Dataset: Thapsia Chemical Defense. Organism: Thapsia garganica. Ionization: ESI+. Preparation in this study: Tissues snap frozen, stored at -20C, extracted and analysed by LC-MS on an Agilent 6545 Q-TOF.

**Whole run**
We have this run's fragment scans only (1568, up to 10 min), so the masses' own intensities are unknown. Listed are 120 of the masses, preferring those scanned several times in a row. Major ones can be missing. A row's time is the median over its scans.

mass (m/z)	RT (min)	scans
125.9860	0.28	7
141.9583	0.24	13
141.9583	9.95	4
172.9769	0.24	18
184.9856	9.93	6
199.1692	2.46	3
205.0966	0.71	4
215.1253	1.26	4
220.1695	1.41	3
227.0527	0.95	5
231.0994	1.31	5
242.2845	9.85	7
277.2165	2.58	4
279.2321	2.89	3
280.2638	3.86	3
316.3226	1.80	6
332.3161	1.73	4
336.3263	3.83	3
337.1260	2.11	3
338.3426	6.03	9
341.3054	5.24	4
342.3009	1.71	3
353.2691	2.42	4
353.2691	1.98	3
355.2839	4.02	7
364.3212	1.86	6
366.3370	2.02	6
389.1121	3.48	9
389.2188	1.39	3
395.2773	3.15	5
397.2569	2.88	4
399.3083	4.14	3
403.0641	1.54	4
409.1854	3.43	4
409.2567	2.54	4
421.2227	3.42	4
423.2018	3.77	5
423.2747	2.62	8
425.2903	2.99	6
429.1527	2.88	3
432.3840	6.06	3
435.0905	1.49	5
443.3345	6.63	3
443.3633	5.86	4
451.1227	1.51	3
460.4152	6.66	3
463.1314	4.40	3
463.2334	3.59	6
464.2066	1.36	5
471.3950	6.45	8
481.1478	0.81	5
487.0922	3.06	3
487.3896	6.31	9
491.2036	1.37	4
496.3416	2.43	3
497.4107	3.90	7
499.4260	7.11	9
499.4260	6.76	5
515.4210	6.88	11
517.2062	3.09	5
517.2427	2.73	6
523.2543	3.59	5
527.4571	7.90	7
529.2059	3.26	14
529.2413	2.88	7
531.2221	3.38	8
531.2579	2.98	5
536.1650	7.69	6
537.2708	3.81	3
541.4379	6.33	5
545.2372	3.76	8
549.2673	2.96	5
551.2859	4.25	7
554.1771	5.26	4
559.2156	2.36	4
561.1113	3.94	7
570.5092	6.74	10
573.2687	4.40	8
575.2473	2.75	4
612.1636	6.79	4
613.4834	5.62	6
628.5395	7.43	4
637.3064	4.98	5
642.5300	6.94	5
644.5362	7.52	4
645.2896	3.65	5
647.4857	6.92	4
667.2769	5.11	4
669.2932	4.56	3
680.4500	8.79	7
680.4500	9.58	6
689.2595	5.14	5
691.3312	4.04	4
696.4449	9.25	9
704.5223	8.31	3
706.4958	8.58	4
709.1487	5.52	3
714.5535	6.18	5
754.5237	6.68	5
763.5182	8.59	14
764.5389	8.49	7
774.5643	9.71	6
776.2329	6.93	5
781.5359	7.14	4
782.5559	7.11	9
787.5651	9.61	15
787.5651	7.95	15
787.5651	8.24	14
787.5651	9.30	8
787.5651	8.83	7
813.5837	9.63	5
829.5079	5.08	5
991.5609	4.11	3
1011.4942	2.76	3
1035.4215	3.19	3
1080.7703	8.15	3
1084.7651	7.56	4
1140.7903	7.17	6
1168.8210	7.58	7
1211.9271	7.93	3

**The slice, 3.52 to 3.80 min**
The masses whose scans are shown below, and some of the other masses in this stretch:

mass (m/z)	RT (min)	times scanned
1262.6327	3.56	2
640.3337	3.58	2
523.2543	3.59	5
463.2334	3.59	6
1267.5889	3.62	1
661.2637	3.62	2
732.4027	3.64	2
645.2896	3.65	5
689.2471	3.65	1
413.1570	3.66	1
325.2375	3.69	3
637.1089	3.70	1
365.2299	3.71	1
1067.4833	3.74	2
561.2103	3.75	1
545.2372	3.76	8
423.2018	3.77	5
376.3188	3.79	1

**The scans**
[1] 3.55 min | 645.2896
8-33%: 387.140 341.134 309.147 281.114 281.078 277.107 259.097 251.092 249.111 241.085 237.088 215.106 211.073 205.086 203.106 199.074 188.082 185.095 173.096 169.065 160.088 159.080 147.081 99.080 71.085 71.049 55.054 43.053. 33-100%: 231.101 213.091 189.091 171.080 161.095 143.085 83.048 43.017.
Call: Likely formula C32H46O12 ([M+Na]+, ion C32H46NaO12+). Another ion of the same compound would help confirm this. Confidence 0.87.
Assigned peaks: 43.017: C2H3O+; 43.053: C3H7+; 55.054: C4H7+; 71.049: C4H7O+; 71.085: C5H11+; 83.048: C5H7O+; 99.080: C6H11O+; 143.085: C11H11+; 147.081: C10H11O+; 159.080: C11H11O+; 160.088: C11H12O+•; 161.095: C11H13O+; 169.065: C12H9O+; 171.080: C12H11O+; 173.096: C12H13O+; 185.095: C13H13O+; 188.082: C12H12O2+•; 189.091: C12H13O2+; 199.074: C13H11O2+; 203.106: C13H15O2+; 205.086: C12H13O3+; 211.073: C12H12NaO2+; 213.091: C14H13O2+; 215.106: C14H15O2+; 231.101: C14H15O3+; 237.088: C14H14NaO2+; 241.085: C15H13O3+; 249.111: C14H17O4+; 251.092: C13H15O5+; 259.097: C15H15O4+; 277.107: C15H17O5+; 281.078: C15H14NaO4+; 281.114: C16H18NaO3+; 309.147: C18H22NaO3+; 341.134: C18H22NaO5+; 387.140: C19H24NaO7+

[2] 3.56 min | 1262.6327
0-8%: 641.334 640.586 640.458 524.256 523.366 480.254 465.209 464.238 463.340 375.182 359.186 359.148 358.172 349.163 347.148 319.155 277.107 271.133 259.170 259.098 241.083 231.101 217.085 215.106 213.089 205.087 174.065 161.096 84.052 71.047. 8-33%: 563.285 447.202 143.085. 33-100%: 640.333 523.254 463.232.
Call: Tentative composition C64H96NO24+. Another ion of the same compound would help confirm this. Some main peaks are unassigned, so the spectrum may be mixed.

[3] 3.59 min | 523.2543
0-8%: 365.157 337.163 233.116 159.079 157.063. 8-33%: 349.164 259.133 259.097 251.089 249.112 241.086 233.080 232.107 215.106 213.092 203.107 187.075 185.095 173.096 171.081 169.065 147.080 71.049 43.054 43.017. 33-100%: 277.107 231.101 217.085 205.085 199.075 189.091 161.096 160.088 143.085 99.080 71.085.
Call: Tentative composition C27H39O10+. Confidence 0.72.
Assigned peaks: 43.017: C2H3O+; 43.054: C3H7+; 71.049: C4H7O+; 71.085: C5H11+; 99.080: C6H11O+; 143.085: C11H11+; 147.080: C10H11O+; 160.088: C11H12O+•; 161.096: C11H13O+; 169.065: C12H9O+; 173.096: C12H13O+; 185.095: C13H13O+; 187.075: C12H11O2+; 189.091: C12H13O2+; 199.075: C13H11O2+; 203.107: C13H15O2+; 205.085: C12H13O3+; 215.106: C14H15O2+; 217.085: C13H13O3+; 231.101: C14H15O3+; 233.080: C13H13O4+; 233.116: C14H17O3+; 241.086: C15H13O3+; 249.112: C14H17O4+; 259.133: C16H19O3+; 277.107: C15H17O5+; 337.163: C18H25O6+; 349.164: C19H25O6+

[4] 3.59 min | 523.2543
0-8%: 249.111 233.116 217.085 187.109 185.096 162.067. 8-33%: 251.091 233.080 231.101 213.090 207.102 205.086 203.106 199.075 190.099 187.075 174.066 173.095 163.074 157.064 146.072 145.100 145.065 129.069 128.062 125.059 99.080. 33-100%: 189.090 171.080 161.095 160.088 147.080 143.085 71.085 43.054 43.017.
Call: Tentative composition C27H39O10+. Confidence 0.80.
Assigned peaks: 43.017: C2H3O+; 43.054: C3H7+; 71.085: C5H11+; 99.080: C6H11O+; 125.059: C7H9O2+; 128.062: C10H8+•; 129.069: C10H9+; 143.085: C11H11+; 145.065: C10H9O+; 145.100: C11H13+; 147.080: C10H11O+; 157.064: C11H9O+; 160.088: C11H12O+•; 161.095: C11H13O+; 171.080: C12H11O+; 173.095: C12H13O+; 185.096: C13H13O+; 187.075: C12H11O2+; 189.090: C12H13O2+; 199.075: C13H11O2+; 203.106: C13H15O2+; 205.086: C12H13O3+; 207.102: C12H15O3+; 213.090: C14H13O2+; 217.085: C13H13O3+; 231.101: C14H15O3+; 233.080: C13H13O4+; 249.111: C14H17O4+; 251.091: C13H15O5+

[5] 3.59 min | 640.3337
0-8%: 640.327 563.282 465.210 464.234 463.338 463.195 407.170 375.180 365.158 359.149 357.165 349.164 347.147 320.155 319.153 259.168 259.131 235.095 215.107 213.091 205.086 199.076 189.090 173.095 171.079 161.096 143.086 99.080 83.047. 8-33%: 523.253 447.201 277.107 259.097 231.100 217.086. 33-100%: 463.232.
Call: Comes out with scan 1, and the two masses fit one molecule, C32H46O12, as [M+Na]+ there and [M+NH4]+ here. So this ion is probably C32H50NO12+.
Structure candidates for C32H46O12 [M+NH4]+, most likely first: thapsigargicin, CC=C(C)C(=O)OC1C(C)=C2C(C1OC(=O)CCCCC)C(C)(OC(C)=O)CC(OC(=O)CCC)C1(O)C2OC(=O)C1(C)O: 0.49; not listed: 0.51
Assigned peaks: 99.080: C6H11O+; 213.091: C14H13O2+; 217.086: C13H13O3+; 231.100: C14H15O3+; 277.107: C15H17O5+; 319.153: C18H23O5+; 349.164: C19H25O6+; 447.201: C24H31O8+; 463.232: C25H35O8+; 523.253: C27H39O10+; 563.282: C30H43O10+ (C2H7NO2 lost); 640.327: precursor

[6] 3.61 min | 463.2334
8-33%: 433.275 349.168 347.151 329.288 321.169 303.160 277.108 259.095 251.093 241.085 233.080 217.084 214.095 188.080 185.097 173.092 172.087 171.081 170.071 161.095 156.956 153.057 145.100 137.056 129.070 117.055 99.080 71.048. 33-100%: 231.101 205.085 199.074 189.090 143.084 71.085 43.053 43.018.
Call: Tentative composition C25H35O8+. A better scan would help confirm this. Confidence 0.79.
Assigned peaks: 43.018: C2H3O+; 71.048: C4H7O+; 71.085: C5H11+; 99.080: C6H11O+; 117.055: C5H9O3+; 129.070: C10H9+; 145.100: C11H13+; 170.071: C12H10O+•; 189.090: C12H13O2+; 205.085: C12H13O3+; 231.101: C14H15O3+; 233.080: C13H13O4+; 241.085: C15H13O3+; 259.095: C15H15O4+; 321.169: C18H25O5+

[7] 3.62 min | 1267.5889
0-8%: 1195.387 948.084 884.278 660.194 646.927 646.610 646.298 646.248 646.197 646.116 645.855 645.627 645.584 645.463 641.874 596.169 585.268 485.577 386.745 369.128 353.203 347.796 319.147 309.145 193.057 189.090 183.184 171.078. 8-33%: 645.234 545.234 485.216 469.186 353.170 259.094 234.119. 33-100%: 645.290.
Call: Appears at about the same time as scan 1, and together they fit one molecule, C32H46O12, as [M+Na]+ there and [2M+Na]+ here. The ion is then C64H92NaO24+.

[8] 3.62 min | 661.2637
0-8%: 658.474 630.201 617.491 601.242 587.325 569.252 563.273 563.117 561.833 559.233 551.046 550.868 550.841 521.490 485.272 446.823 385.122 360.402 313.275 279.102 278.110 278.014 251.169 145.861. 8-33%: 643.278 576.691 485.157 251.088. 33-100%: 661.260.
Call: Appears at about the same time as scan 1, and the two masses fit one molecule, C32H46O12, as [M+Na]+ there and [M+K]+ here. The ion is then C32H46KO12+.

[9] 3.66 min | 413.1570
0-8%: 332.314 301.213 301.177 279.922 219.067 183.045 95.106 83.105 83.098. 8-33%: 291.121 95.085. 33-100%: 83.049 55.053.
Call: Likely formula C21H26O7 ([M+Na]+, ion C21H26NaO7+). Confidence 0.71.
Assigned peaks: 83.049: C5H7O+; 95.085: C7H11+

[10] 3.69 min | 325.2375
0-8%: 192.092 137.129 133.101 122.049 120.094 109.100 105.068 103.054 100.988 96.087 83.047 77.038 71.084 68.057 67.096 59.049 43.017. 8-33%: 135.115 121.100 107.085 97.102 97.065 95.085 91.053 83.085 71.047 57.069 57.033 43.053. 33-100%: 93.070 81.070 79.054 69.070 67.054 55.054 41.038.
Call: Composition C19H33O4+; not identified further. Confidence 0.99.
Assigned peaks: 41.038: C3H5+; 43.017: C2H3O+; 43.053: C3H7+; 55.054: C4H7+; 57.033: C3H5O+; 57.069: C4H9+; 67.054: C5H7+; 69.070: C5H9+; 77.038: C6H5+; 79.054: C6H7+; 81.070: C6H9+; 83.085: C6H11+; 91.053: C7H7+; 93.070: C7H9+; 95.085: C7H11+; 97.065: C6H9O+; 97.102: C7H13+; 103.054: C8H7+; 107.085: C8H11+; 121.100: C9H13+; 133.101: C10H13+

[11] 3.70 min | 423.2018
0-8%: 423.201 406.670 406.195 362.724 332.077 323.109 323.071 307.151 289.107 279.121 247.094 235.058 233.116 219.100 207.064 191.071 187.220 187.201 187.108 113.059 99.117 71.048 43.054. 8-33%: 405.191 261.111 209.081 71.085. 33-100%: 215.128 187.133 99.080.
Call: Tentative composition C22H31O8+. A better scan would help confirm this. Confidence 0.69.
Assigned peaks: 71.085: C5H11+; 99.080: C6H11O+; 187.133: C10H19O3+; 209.081: C11H13O4+; 215.128: C11H19O4+; 405.191: C22H29O7+ (H2O lost); 423.201: precursor

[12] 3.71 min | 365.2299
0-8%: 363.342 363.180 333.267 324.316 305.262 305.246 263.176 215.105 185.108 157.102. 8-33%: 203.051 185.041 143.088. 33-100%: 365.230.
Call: Tentative composition C19H34NaO5+. Another ion of the same compound would help confirm this.

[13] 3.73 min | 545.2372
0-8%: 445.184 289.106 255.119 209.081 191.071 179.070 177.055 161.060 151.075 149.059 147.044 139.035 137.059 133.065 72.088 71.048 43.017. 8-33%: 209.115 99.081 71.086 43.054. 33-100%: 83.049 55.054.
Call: [M+Na]+ of C27H38O10; best candidate, uncertain: Neohelmanthicin C, CC=C(C)C(=O)OC(c1cc(OC)c2c(c1)OCO2)C(C)OC(=O)C(C)(O)C(C)OC(=O)CCCCC. Confidence 0.58.
Structure candidates for C27H38O10 [M+Na]+, most likely first: Neohelmanthicin C, CC=C(C)C(=O)OC(c1cc(OC)c2c(c1)OCO2)C(C)OC(=O)C(C)(O)C(C)OC(=O)CCCCC: 0.58; not listed: 0.42
Assigned peaks: 43.054: C3H7+; 55.054: C4H7+; 71.086: C5H11+; 83.049: C5H7O+; 99.081: C6H11O+; 133.065: C9H9O+; 137.059: C8H9O2+; 191.071: C11H11O3+; 209.081: C11H13O4+; 209.115: C10H18NaO3+

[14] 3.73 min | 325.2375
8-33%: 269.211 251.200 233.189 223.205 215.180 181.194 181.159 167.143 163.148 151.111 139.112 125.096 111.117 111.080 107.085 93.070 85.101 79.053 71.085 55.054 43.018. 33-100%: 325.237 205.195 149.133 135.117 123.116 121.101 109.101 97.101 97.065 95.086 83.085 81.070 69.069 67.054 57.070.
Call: Composition C19H33O4+; not identified further. Confidence 0.99.
Assigned peaks: 43.018: C2H3O+; 55.054: C4H7+; 57.070: C4H9+; 67.054: C5H7+; 69.069: C5H9+; 71.085: C5H11+; 81.070: C6H9+; 83.085: C6H11+; 85.101: C6H13+; 93.070: C7H9+; 95.086: C7H11+; 97.065: C6H9O+; 97.101: C7H13+; 107.085: C8H11+; 109.101: C8H13+; 111.080: C7H11O+; 111.117: C8H15+; 121.101: C9H13+; 123.116: C9H15+; 125.096: C8H13O+; 135.117: C10H15+; 139.112: C9H15O+; 149.133: C11H17+; 151.111: C10H15O+; 163.148: C12H19+; 167.143: C11H19O+; 181.159: C12H21O+; 181.194: C13H25+; 205.195: C15H25+; 215.180: C16H23+; 223.205: C15H27O+; 233.189: C16H25O+ (C3H8O3 lost); 251.200: C16H27O2+ (C3H6O2 lost); 269.211: C16H29O3+ (C3H4O lost); 325.237: precursor

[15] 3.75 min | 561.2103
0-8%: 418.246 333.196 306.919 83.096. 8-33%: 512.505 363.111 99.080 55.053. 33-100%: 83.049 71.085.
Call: Comes out with scan 13, and the two masses fit one molecule, C27H38O10, as [M+Na]+ there and [M+K]+ here. That would make the ion C27H38KO10+.
Assigned peaks: 71.085: C5H11+; 83.049: C5H7O+; 99.080: C6H11O+

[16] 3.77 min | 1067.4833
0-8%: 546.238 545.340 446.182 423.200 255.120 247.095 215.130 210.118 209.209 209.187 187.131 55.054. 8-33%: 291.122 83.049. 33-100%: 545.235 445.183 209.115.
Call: Appears at about the same time as scan 13, and the two masses fit one molecule, C27H38O10, as [M+Na]+ there and [2M+Na]+ here. So this ion is probably C54H76NaO20+.
Assigned peaks: 83.049: C5H7O+; 209.115: C10H18NaO3+; 255.120: C11H20NaO5+; 291.122: C16H19O5+; 445.183: C22H30NaO8+

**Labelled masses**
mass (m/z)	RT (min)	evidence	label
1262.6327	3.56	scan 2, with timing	probably [2M+NH4]+ of the molecule that gives 640.3337 (C32H46O12)
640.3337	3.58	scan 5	probably C32H46O12 [M+NH4]+
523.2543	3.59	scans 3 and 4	tentatively C27H39O10+
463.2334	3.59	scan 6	tentatively C25H35O8+
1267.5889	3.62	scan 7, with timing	probably [2M+Na]+ of the molecule that gives 640.3337 (C32H46O12)
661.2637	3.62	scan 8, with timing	probably [M+K]+ of the molecule that gives 640.3337 (C32H46O12)
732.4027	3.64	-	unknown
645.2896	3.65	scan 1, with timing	probably [M+Na]+ of the molecule that gives 640.3337 (C32H46O12)
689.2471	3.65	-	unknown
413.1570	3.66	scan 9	probably C21H26O7 [M+Na]+
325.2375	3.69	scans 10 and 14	C19H33O4+
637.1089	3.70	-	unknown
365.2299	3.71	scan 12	tentatively C19H34NaO5+
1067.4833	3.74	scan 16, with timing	probably [2M+Na]+ of the molecule that gives 545.2372 (tentatively Neohelmanthicin C)
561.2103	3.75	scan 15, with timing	probably [M+K]+ of the molecule that gives 545.2372 (tentatively Neohelmanthicin C)
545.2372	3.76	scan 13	tentatively Neohelmanthicin C, C27H38O10 [M+Na]+
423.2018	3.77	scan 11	tentatively C22H31O8+
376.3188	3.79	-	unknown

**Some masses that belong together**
- At 3.58 min, 5 masses probably come from one molecule, C32H46O12: 640.3337 [M+NH4]+, 645.2896 [M+Na]+, 661.2637 [M+K]+, 1267.5889 [2M+Na]+ and 1262.6327 [2M+NH4]+.
- At 3.76 min, 3 masses probably come from one molecule, tentatively Neohelmanthicin C (C27H38O10): 545.2372 [M+Na]+, 561.2103 [M+K]+ and 1067.4833 [2M+Na]+.